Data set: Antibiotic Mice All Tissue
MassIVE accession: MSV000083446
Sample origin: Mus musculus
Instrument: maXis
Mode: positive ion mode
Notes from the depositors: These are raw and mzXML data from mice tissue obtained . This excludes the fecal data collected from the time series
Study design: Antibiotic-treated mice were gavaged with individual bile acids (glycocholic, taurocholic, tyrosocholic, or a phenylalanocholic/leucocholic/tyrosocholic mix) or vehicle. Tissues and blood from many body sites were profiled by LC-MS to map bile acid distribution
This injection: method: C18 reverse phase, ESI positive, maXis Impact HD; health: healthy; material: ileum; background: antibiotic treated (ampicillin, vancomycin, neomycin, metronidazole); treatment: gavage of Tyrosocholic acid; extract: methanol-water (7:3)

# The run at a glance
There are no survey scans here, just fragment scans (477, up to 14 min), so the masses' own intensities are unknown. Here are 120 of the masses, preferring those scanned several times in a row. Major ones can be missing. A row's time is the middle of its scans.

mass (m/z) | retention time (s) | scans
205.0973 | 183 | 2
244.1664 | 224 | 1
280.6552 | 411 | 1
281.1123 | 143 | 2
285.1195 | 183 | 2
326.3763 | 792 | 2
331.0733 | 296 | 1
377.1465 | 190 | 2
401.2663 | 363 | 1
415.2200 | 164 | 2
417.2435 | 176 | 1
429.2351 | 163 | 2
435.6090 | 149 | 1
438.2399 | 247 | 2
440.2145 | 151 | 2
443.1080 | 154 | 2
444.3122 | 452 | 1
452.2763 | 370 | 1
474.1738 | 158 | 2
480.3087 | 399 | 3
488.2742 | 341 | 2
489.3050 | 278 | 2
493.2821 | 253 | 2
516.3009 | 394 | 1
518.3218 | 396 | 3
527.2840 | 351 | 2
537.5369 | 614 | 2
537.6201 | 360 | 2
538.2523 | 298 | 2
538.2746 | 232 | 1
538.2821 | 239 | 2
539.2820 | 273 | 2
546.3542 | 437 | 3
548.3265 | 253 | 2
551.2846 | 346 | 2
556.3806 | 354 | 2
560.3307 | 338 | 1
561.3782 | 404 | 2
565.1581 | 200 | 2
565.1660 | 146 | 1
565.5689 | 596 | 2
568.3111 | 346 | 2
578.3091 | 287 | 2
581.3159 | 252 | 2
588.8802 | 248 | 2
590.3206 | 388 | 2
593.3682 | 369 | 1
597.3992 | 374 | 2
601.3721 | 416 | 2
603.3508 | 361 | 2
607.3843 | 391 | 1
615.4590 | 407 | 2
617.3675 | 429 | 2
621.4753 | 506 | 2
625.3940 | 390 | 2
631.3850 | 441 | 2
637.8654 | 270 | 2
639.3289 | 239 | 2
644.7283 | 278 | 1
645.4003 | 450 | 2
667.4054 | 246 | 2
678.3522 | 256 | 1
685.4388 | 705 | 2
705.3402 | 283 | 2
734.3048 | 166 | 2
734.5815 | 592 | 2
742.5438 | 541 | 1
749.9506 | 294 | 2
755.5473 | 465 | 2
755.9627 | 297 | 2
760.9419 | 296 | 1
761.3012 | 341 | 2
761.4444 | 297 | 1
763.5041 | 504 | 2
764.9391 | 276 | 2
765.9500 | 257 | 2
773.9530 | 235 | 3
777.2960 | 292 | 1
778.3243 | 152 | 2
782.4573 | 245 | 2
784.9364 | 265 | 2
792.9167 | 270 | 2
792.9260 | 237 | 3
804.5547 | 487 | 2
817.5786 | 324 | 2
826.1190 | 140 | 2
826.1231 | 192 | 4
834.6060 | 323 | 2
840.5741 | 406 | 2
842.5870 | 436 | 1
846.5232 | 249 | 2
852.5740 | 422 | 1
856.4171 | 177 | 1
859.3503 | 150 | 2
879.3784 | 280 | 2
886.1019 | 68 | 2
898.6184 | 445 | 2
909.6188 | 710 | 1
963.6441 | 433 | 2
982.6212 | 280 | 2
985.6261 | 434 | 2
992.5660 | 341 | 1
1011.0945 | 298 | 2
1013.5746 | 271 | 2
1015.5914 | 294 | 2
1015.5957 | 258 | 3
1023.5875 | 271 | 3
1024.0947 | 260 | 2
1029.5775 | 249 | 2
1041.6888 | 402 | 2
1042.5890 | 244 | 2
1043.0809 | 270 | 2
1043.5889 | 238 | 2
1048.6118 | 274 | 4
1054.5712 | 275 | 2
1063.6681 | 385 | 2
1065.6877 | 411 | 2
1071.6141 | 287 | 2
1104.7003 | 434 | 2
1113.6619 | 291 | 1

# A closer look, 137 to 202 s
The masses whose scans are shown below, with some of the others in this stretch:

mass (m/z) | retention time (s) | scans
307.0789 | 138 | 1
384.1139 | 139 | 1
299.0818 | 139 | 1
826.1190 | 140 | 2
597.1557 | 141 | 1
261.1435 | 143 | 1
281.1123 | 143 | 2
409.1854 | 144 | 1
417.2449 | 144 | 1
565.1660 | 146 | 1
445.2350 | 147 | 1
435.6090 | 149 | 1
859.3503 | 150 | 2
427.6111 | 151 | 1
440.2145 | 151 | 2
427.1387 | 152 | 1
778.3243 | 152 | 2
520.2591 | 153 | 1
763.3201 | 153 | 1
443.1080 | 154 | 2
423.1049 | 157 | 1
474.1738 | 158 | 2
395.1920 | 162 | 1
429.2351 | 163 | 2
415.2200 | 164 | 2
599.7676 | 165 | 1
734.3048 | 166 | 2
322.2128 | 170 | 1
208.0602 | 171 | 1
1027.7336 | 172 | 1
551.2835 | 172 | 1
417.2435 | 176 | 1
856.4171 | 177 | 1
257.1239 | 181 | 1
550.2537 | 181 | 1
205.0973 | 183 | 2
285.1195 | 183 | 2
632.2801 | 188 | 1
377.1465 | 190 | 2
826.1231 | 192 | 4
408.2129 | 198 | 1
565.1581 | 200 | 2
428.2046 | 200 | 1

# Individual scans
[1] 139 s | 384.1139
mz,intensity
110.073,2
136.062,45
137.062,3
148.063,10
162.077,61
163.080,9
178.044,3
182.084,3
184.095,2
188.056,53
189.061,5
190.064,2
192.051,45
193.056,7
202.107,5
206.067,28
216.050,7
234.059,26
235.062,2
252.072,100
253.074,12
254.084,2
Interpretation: S-N6-succinyladenosine, C14H17N5O8, [M+H]+, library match (level 2). SMILES n1cnc(NC(CC(=O)O)C(=O)O)c2ncn(C3OC(CO)C(O)C3O)c12. (Nucleosides, nucleotides, and analogues / Purine nucleosides)

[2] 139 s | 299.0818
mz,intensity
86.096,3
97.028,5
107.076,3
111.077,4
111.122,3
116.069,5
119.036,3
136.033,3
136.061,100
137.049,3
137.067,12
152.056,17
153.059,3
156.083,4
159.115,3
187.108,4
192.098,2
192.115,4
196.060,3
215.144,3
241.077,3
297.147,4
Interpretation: By mass alone: 116.069 C5H10NO2+. Tentative formulas, best first: C11H15N4O4S+, score 0.14. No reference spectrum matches.

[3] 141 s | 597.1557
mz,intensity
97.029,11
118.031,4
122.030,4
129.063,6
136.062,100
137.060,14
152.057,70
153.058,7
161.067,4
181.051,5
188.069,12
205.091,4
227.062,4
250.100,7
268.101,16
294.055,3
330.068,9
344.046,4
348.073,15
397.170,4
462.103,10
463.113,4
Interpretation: Ion formula probably C20H26N10O10P+. Class: Purine nucleotides.
Structure candidates for C20H25N10O10P [M+H]+, most likely first:
- Nc1ncnc2c1ncn2C1OC(COP(=O)(O)OC2C(CO)OC(n3cnc4c(N)ncnc43)C2O)C(O)C1O 0.23
- Nc1ncnc2c1ncn2C1OC(COP(=O)(O)OC2C(O)C(CO)OC2n2cnc3c(N)ncnc32)C(O)C1O 0.07
- other 0.70

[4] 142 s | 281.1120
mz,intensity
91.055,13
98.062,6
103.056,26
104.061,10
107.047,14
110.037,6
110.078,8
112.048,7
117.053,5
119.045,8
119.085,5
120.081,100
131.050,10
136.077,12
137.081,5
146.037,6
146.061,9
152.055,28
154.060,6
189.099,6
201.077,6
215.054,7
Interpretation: Peaks explained: 152.055 C4H10NO5+, 120.081 C8H10N+. Likely formula C13H16N2O5 ([M+H]+, ion C13H17N2O5+). Class: Carboxylic acids and derivatives.
Structure candidates for C13H16N2O5 [M+H]+, most likely first:
- H-phe-asp-oh, NC(Cc1ccccc1)C(=O)NC(CC(=O)O)C(=O)O 0.23
- Asp-Phe, NC(CC(=O)O)C(=O)NC(Cc1ccccc1)C(=O)O 0.04
- CC(NC(=O)NC(Cc1ccccc1)C(=O)O)C(=O)O (in silico) 0.03
- other 0.70

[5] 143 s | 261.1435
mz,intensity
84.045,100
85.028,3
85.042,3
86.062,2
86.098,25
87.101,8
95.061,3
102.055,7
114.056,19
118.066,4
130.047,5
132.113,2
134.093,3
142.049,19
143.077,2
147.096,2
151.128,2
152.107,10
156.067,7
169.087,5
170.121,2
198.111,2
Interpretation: Likely gamma-Glutamylleucine, CC(C)CC(NC(=O)CCC(N)C(=O)O)C(=O)O or a close isomer (C11H20N2O5, [M+H]+). Class: Carboxylic acids and derivatives.
Structure candidates for C11H20N2O5 [M+H]+, most likely first:
- gamma-Glutamylleucine, CC(C)CC(NC(=O)CCC(N)C(=O)O)C(=O)O 0.46
- gamma-Glu-Ile, CCC(C)C(NC(=O)CCC(N)C(=O)O)C(=O)O 0.05
- CC(C)CC(NC(CCC(N)=O)C(=O)O)C(=O)O 0.04
- Glu-Leu, CC(C)CC(NC(=O)C(N)CCC(=O)O)C(=O)O 0.03
- other 0.42

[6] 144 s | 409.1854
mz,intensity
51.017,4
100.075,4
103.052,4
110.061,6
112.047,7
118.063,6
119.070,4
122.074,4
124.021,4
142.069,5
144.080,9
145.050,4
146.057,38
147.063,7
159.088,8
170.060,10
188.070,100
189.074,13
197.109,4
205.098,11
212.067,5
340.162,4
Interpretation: Assigned ions: 205.098 C11H13N2O2+, 188.070 C11H10NO2+, 170.060 C11H8NO+, 159.088 C5H11N4O2+, 144.080 C10H10N+, 110.061 C6H8NO+. Ion formula C22H25N4O4+; adduct and structure open. Class: Indoles and derivatives.

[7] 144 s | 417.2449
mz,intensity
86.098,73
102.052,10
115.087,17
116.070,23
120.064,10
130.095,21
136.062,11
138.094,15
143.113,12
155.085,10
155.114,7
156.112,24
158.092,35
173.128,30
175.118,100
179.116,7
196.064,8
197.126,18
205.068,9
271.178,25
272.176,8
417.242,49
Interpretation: Peaks explained: 175.118 C6H15N4O2+, 173.128 C8H17N2O2+, 158.092 C6H12N3O2+. Likely formula C17H32N6O6 ([M+H]+, ion C17H33N6O6+). Class: Polypeptides.

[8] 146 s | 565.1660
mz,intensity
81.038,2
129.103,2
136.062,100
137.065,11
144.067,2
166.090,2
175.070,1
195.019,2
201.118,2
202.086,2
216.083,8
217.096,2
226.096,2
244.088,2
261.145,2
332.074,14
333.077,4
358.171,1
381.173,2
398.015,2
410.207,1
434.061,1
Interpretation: Likely formula C20H25N10O8P ([M+H]+, ion C20H26N10O8P+). Class: Purine nucleotides. A better scan would help confirm this.
Structure candidates for C20H25N10O8P [M+H]+, most likely first:
- dApdA, Nc1ncnc2c1ncn2C1CC(O)C(COP(=O)(O)OC2CC(n3cnc4c(N)ncnc43)OC2CO)O1 0.24
- Nc1ncnc2c1ncn2C1CC(O)C(COP(=O)(O)OCC2OC(n3cnc4c(N)ncnc43)CC2O)O1 0.17
- other 0.59

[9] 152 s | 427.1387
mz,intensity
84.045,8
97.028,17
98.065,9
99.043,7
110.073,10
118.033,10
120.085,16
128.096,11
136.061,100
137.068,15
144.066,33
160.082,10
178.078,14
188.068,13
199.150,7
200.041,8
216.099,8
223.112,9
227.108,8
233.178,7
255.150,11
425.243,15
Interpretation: Likely formula C16H22N6O6S ([M+H]+, ion C16H23N6O6S+). Class: 5'-deoxyribonucleosides. A better scan would help confirm this.
Structure candidates for C16H22N6O6S [M+H]+, most likely first:
- CC(=O)NC(CCSCC1OC(n2cnc3c(N)ncnc32)C(O)C1O)C(=O)O (in silico) 0.19
- other 0.81

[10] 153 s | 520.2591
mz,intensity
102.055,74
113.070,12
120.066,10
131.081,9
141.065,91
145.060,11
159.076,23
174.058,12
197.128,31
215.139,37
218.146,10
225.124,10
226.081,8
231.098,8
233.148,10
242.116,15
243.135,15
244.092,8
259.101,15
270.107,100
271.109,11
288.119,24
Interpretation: Assigned ions: 215.139 C10H19N2O3+, 141.065 C6H9N2O2+, 102.055 C4H8NO2+. Likely formula C21H37N5O10 ([M+H]+, ion C21H38N5O10+).

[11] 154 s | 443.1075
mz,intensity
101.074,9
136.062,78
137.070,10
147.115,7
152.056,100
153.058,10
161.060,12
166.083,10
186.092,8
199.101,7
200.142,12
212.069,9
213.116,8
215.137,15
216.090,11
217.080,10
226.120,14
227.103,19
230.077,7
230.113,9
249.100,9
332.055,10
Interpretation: Tentative formulas, best first: C21H19N2O9+, score 0.08. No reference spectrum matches.

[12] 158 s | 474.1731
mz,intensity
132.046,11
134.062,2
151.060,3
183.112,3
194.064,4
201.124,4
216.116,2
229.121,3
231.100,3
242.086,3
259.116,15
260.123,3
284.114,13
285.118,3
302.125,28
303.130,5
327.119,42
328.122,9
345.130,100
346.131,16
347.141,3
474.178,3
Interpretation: Precursor loses C5H7NO3 to 345.130. Likely Folinic acid, Nc1nc(=O)c2c([nH]1)NCC(CNc1ccc(C(=O)NC(CCC(=O)O)C(=O)O)cc1)N2C=O (C20H23N7O7, [M+H]+). Class: Carboxylic acids and derivatives.
Structure candidates for C20H23N7O7 [M+H]+, most likely first:
- Folinic acid, Nc1nc(=O)c2c([nH]1)NCC(CNc1ccc(C(=O)NC(CCC(=O)O)C(=O)O)cc1)N2C=O 0.74
- CN1C(=O)c2nc(N)nc(=O)n2CC1CNc1ccc(C(=O)NC(CCC(=O)O)C(=O)O)cc1 0.05
- 10-Formyltetrahydrofolate, Nc1nc2c(c(=O)[nH]1)NC(CN(C=O)c1ccc(C(=O)NC(CCC(=O)O)C(=O)O)cc1)CN2 0.03
- other 0.18

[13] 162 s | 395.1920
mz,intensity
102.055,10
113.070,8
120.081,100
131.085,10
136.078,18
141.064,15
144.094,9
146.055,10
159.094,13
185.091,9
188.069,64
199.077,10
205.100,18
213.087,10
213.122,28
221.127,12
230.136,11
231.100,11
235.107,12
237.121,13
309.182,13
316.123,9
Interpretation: By mass alone: 102.055 C4H8NO2+. No formula scored well. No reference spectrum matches.

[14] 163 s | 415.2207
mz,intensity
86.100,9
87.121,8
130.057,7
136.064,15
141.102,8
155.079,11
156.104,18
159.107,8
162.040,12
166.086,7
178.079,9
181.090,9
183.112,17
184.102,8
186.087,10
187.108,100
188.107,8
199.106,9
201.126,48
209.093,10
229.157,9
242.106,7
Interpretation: Likely formula C23H30N2O5 ([M+H]+, ion C23H31N2O5+). A better scan would help confirm this.

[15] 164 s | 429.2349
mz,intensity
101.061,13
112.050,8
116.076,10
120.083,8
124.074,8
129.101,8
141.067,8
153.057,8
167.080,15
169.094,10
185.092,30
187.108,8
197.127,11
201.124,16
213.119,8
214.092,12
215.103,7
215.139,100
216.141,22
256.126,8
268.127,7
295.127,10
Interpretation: Ion formula probably C19H33N4O7+. A better scan would help confirm this.

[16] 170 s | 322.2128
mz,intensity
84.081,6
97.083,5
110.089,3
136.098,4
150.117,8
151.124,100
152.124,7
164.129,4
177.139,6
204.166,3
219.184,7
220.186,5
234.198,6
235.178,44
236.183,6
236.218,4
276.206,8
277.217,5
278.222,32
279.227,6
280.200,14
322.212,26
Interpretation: Precursor loses C2H2O to 280.200, CO2 to 278.222. Likely formula C17H27N3O3 ([M+H]+, ion C17H28N3O3+). A better scan would help confirm this.

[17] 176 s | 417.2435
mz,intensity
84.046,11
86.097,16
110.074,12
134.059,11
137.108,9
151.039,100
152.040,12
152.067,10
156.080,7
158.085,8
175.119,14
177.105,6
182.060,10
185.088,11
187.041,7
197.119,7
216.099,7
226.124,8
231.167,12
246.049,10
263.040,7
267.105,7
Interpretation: By mass alone: 86.097 C5H12N+, 84.046 C4H6NO+. No formula scored well. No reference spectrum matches.

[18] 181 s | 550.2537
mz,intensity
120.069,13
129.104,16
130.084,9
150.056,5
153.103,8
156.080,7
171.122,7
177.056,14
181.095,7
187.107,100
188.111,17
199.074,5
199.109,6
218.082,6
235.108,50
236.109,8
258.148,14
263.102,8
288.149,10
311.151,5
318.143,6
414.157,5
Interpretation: Likely formula C25H35N5O9 ([M+H]+, ion C25H36N5O9+). Class: Polypeptides. A better scan would help confirm this.
Structure candidates for C25H35N5O9 [M+H]+, most likely first:
- CC(NC(=O)C1CCCN1C(=O)C(NC(=O)C(Cc1ccccc1)NC(=O)C(N)CC(=O)O)C(C)O)C(=O)O (in silico) 0.17
- other 0.83

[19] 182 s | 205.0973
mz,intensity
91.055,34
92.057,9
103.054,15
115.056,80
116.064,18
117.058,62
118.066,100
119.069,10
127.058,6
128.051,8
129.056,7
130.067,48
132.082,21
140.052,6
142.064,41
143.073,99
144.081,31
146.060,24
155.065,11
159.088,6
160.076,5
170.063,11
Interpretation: Fragment formulas: 142.064 C10H8N+, 130.067 C9H8N+, 118.066 C8H8N+, 115.056 C9H7+. Neutral formula C11H12N2O2 ([M+H]+); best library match Tryptophan, SMILES c1cccc2c(CC(N)C(=O)O)c[nH]c12. Class: Indoles and derivatives.

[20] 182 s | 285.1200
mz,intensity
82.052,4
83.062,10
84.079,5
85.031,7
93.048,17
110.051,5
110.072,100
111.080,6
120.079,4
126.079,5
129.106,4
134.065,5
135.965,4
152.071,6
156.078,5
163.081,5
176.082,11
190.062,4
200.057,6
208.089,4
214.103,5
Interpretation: Fragment formulas: 200.057 C8H10NO5+, 176.082 C9H10N3O+, 152.071 C8H10NO2+, 111.080 C7H11O+, 110.072 C5H8N3+, 84.079 C5H10N+. Ion formula C11H17N4O5+; adduct and structure open.
Structure candidates for C11H16N4O5 [M+H]+, most likely first:
- Histidylglutamic acid, NC(Cc1c[nH]cn1)C(=O)NC(CCC(=O)O)C(=O)O 0.12
- other 0.88

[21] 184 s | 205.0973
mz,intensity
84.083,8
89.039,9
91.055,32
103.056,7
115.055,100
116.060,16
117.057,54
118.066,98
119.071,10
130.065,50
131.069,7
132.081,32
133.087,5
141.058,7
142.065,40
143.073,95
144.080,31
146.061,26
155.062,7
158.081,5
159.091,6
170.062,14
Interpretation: Fragments: 118.066 C8H8N+, 115.055 C9H7+. Level 2: Tryptophan | C11H12N2O2 | [M+H]+ | NC(Cc1c[nH]c2ccccc12)C(=O)O. Class: Organoheterocyclic compounds > Indoles and derivatives.

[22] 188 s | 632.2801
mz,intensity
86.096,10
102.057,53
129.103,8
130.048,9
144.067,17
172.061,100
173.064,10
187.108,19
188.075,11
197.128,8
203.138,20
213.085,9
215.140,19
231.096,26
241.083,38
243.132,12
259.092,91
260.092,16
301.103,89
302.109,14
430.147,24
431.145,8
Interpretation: Assigned ions: 259.092 C10H15N2O6+, 102.057 C4H8NO2+. Ion formula probably C26H42N5O13+.
Structure candidates for C26H41N5O13 [M+H]+, most likely first:
- CC(=O)NC(CCC(=O)O)C(=O)NC(CCC(=O)O)C(=O)NC(CCC(=O)O)C(=O)NC(CC(C)C)C(=O)NC(C)C(=O)O (in silico) 0.08
- CCC(C)C(NC(=O)C(CCC(=O)O)NC(=O)C(CCC(=O)O)NC(=O)C(CCC(=O)O)NC(C)=O)C(=O)NC(C)C(=O)O (in silico) 0.03
- other 0.89

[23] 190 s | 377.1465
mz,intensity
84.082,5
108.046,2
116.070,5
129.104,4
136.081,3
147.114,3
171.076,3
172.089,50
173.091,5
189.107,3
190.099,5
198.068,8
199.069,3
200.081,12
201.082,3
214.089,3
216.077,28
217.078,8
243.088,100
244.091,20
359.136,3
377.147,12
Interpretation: Peaks explained: 216.077 C11H10N3O2+, 200.081 C11H10N3O+, 190.099 C10H12N3O+. Formula C17H20N4O6, ion [M+H]+. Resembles Riboflavin (n1c2n(CC(O)C(O)C(O)CO)c3cc(C)c(C)cc3nc-2c(=O)[nH]c1=O) but not peak for peak; possibly an isomer. Compound class: Organoheterocyclic compounds / Pteridines and derivatives.

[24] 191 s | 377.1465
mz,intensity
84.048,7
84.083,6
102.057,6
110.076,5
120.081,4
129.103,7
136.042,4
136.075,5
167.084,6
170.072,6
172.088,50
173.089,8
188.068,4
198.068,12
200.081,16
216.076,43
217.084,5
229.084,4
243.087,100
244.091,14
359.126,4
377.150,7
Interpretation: Assigned ions: 216.076 C11H10N3O2+, 200.081 C11H10N3O+, 172.088 C10H10N3+. C17H20N4O6, [M+H]+: Riboflavin or an isomer (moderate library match). Cc1cc2nc3c(=O)[nH]c(=O)nc-3n(CC(O)C(O)C(O)CO)c2cc1C. Belongs to Pteridines and derivatives.

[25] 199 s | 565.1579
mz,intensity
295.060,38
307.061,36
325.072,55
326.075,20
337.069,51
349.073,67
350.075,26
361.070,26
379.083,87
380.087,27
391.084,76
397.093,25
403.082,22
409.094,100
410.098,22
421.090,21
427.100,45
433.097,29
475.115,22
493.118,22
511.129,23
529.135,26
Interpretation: Fragments: 409.094 C15H21O13+, 379.083 C14H19O12+. Level 2: Isoschaftoside | C26H28O14 | [M+H]+ | O=c1cc(-c2ccc(O)cc2)oc2c(C3OC(CO)C(O)C(O)C3O)c(O)c(C3OCC(O)C(O)C3O)c(O)c12. Class: Phenylpropanoids and polyketides > Flavonoids.

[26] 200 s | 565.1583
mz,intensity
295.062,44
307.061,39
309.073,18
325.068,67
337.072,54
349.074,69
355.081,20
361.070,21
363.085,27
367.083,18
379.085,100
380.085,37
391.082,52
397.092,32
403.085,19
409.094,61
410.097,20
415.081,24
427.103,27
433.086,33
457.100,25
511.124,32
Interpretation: Assigned ions: 409.094 C15H21O13+, 379.085 C14H19O12+, 349.074 C13H17O11+, 325.068 C18H13O6+. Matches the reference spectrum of Isoschaftoside. Formula C26H28O14, ion [M+H]+, structure OC1C(c2c(O)c(C3OC(CO)C(O)C(O)C3O)c3oc(-c4ccc(O)cc4)cc(=O)c3c2O)OCC(O)C1O. Class: Flavonoids.

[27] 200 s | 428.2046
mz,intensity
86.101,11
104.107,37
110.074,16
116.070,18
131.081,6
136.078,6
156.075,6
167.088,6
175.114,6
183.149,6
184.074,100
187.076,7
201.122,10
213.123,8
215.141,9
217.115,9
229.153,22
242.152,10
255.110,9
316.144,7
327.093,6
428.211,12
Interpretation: Likely the lipid LPC 9:1;O2 (C17H34NO9P, [M+H]+). A better scan would help confirm this.

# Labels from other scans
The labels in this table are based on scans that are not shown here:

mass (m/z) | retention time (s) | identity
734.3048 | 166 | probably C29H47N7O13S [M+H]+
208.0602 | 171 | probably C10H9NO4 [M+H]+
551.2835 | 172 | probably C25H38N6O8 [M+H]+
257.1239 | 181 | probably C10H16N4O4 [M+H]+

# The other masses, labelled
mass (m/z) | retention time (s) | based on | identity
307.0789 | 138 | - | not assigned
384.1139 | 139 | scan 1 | putatively S-N6-succinyladenosine, C14H17N5O8 [M+H]+
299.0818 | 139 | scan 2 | not assigned
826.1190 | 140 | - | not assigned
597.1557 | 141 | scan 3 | tentatively C20H26N10O10P+
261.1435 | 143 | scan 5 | likely gamma-Glutamylleucine or an isomer, C11H20N2O5 [M+H]+
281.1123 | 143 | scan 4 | probably C13H16N2O5 [M+H]+
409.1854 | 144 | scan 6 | C22H25N4O4+
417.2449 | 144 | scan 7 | probably C17H32N6O6 [M+H]+
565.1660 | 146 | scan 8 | probably C20H25N10O8P [M+H]+
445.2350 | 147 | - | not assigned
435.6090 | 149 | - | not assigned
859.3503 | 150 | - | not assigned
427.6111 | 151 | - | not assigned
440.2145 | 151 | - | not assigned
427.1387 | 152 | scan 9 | probably C16H22N6O6S [M+H]+
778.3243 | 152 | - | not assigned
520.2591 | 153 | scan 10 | probably C21H37N5O10 [M+H]+
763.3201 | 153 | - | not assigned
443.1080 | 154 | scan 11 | not assigned
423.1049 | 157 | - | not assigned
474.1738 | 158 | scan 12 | likely Folinic acid, C20H23N7O7 [M+H]+
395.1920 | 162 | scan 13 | not assigned
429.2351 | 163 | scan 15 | tentatively C19H33N4O7+
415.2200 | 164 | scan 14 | probably C23H30N2O5 [M+H]+
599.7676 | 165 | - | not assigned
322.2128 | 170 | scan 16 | probably C17H27N3O3 [M+H]+
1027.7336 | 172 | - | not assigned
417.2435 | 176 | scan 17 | not assigned
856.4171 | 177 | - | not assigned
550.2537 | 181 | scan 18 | probably C25H35N5O9 [M+H]+
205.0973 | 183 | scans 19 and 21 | putatively Tryptophan, C11H12N2O2 [M+H]+
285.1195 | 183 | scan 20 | C11H17N4O5+
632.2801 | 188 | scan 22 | tentatively C26H42N5O13+
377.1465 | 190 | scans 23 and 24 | tentatively Riboflavin or an isomer, C17H20N4O6 [M+H]+
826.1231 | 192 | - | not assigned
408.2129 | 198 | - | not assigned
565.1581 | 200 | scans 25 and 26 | putatively Isoschaftoside, C26H28O14 [M+H]+
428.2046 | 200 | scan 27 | likely LPC 9:1;O2, C17H34NO9P [M+H]+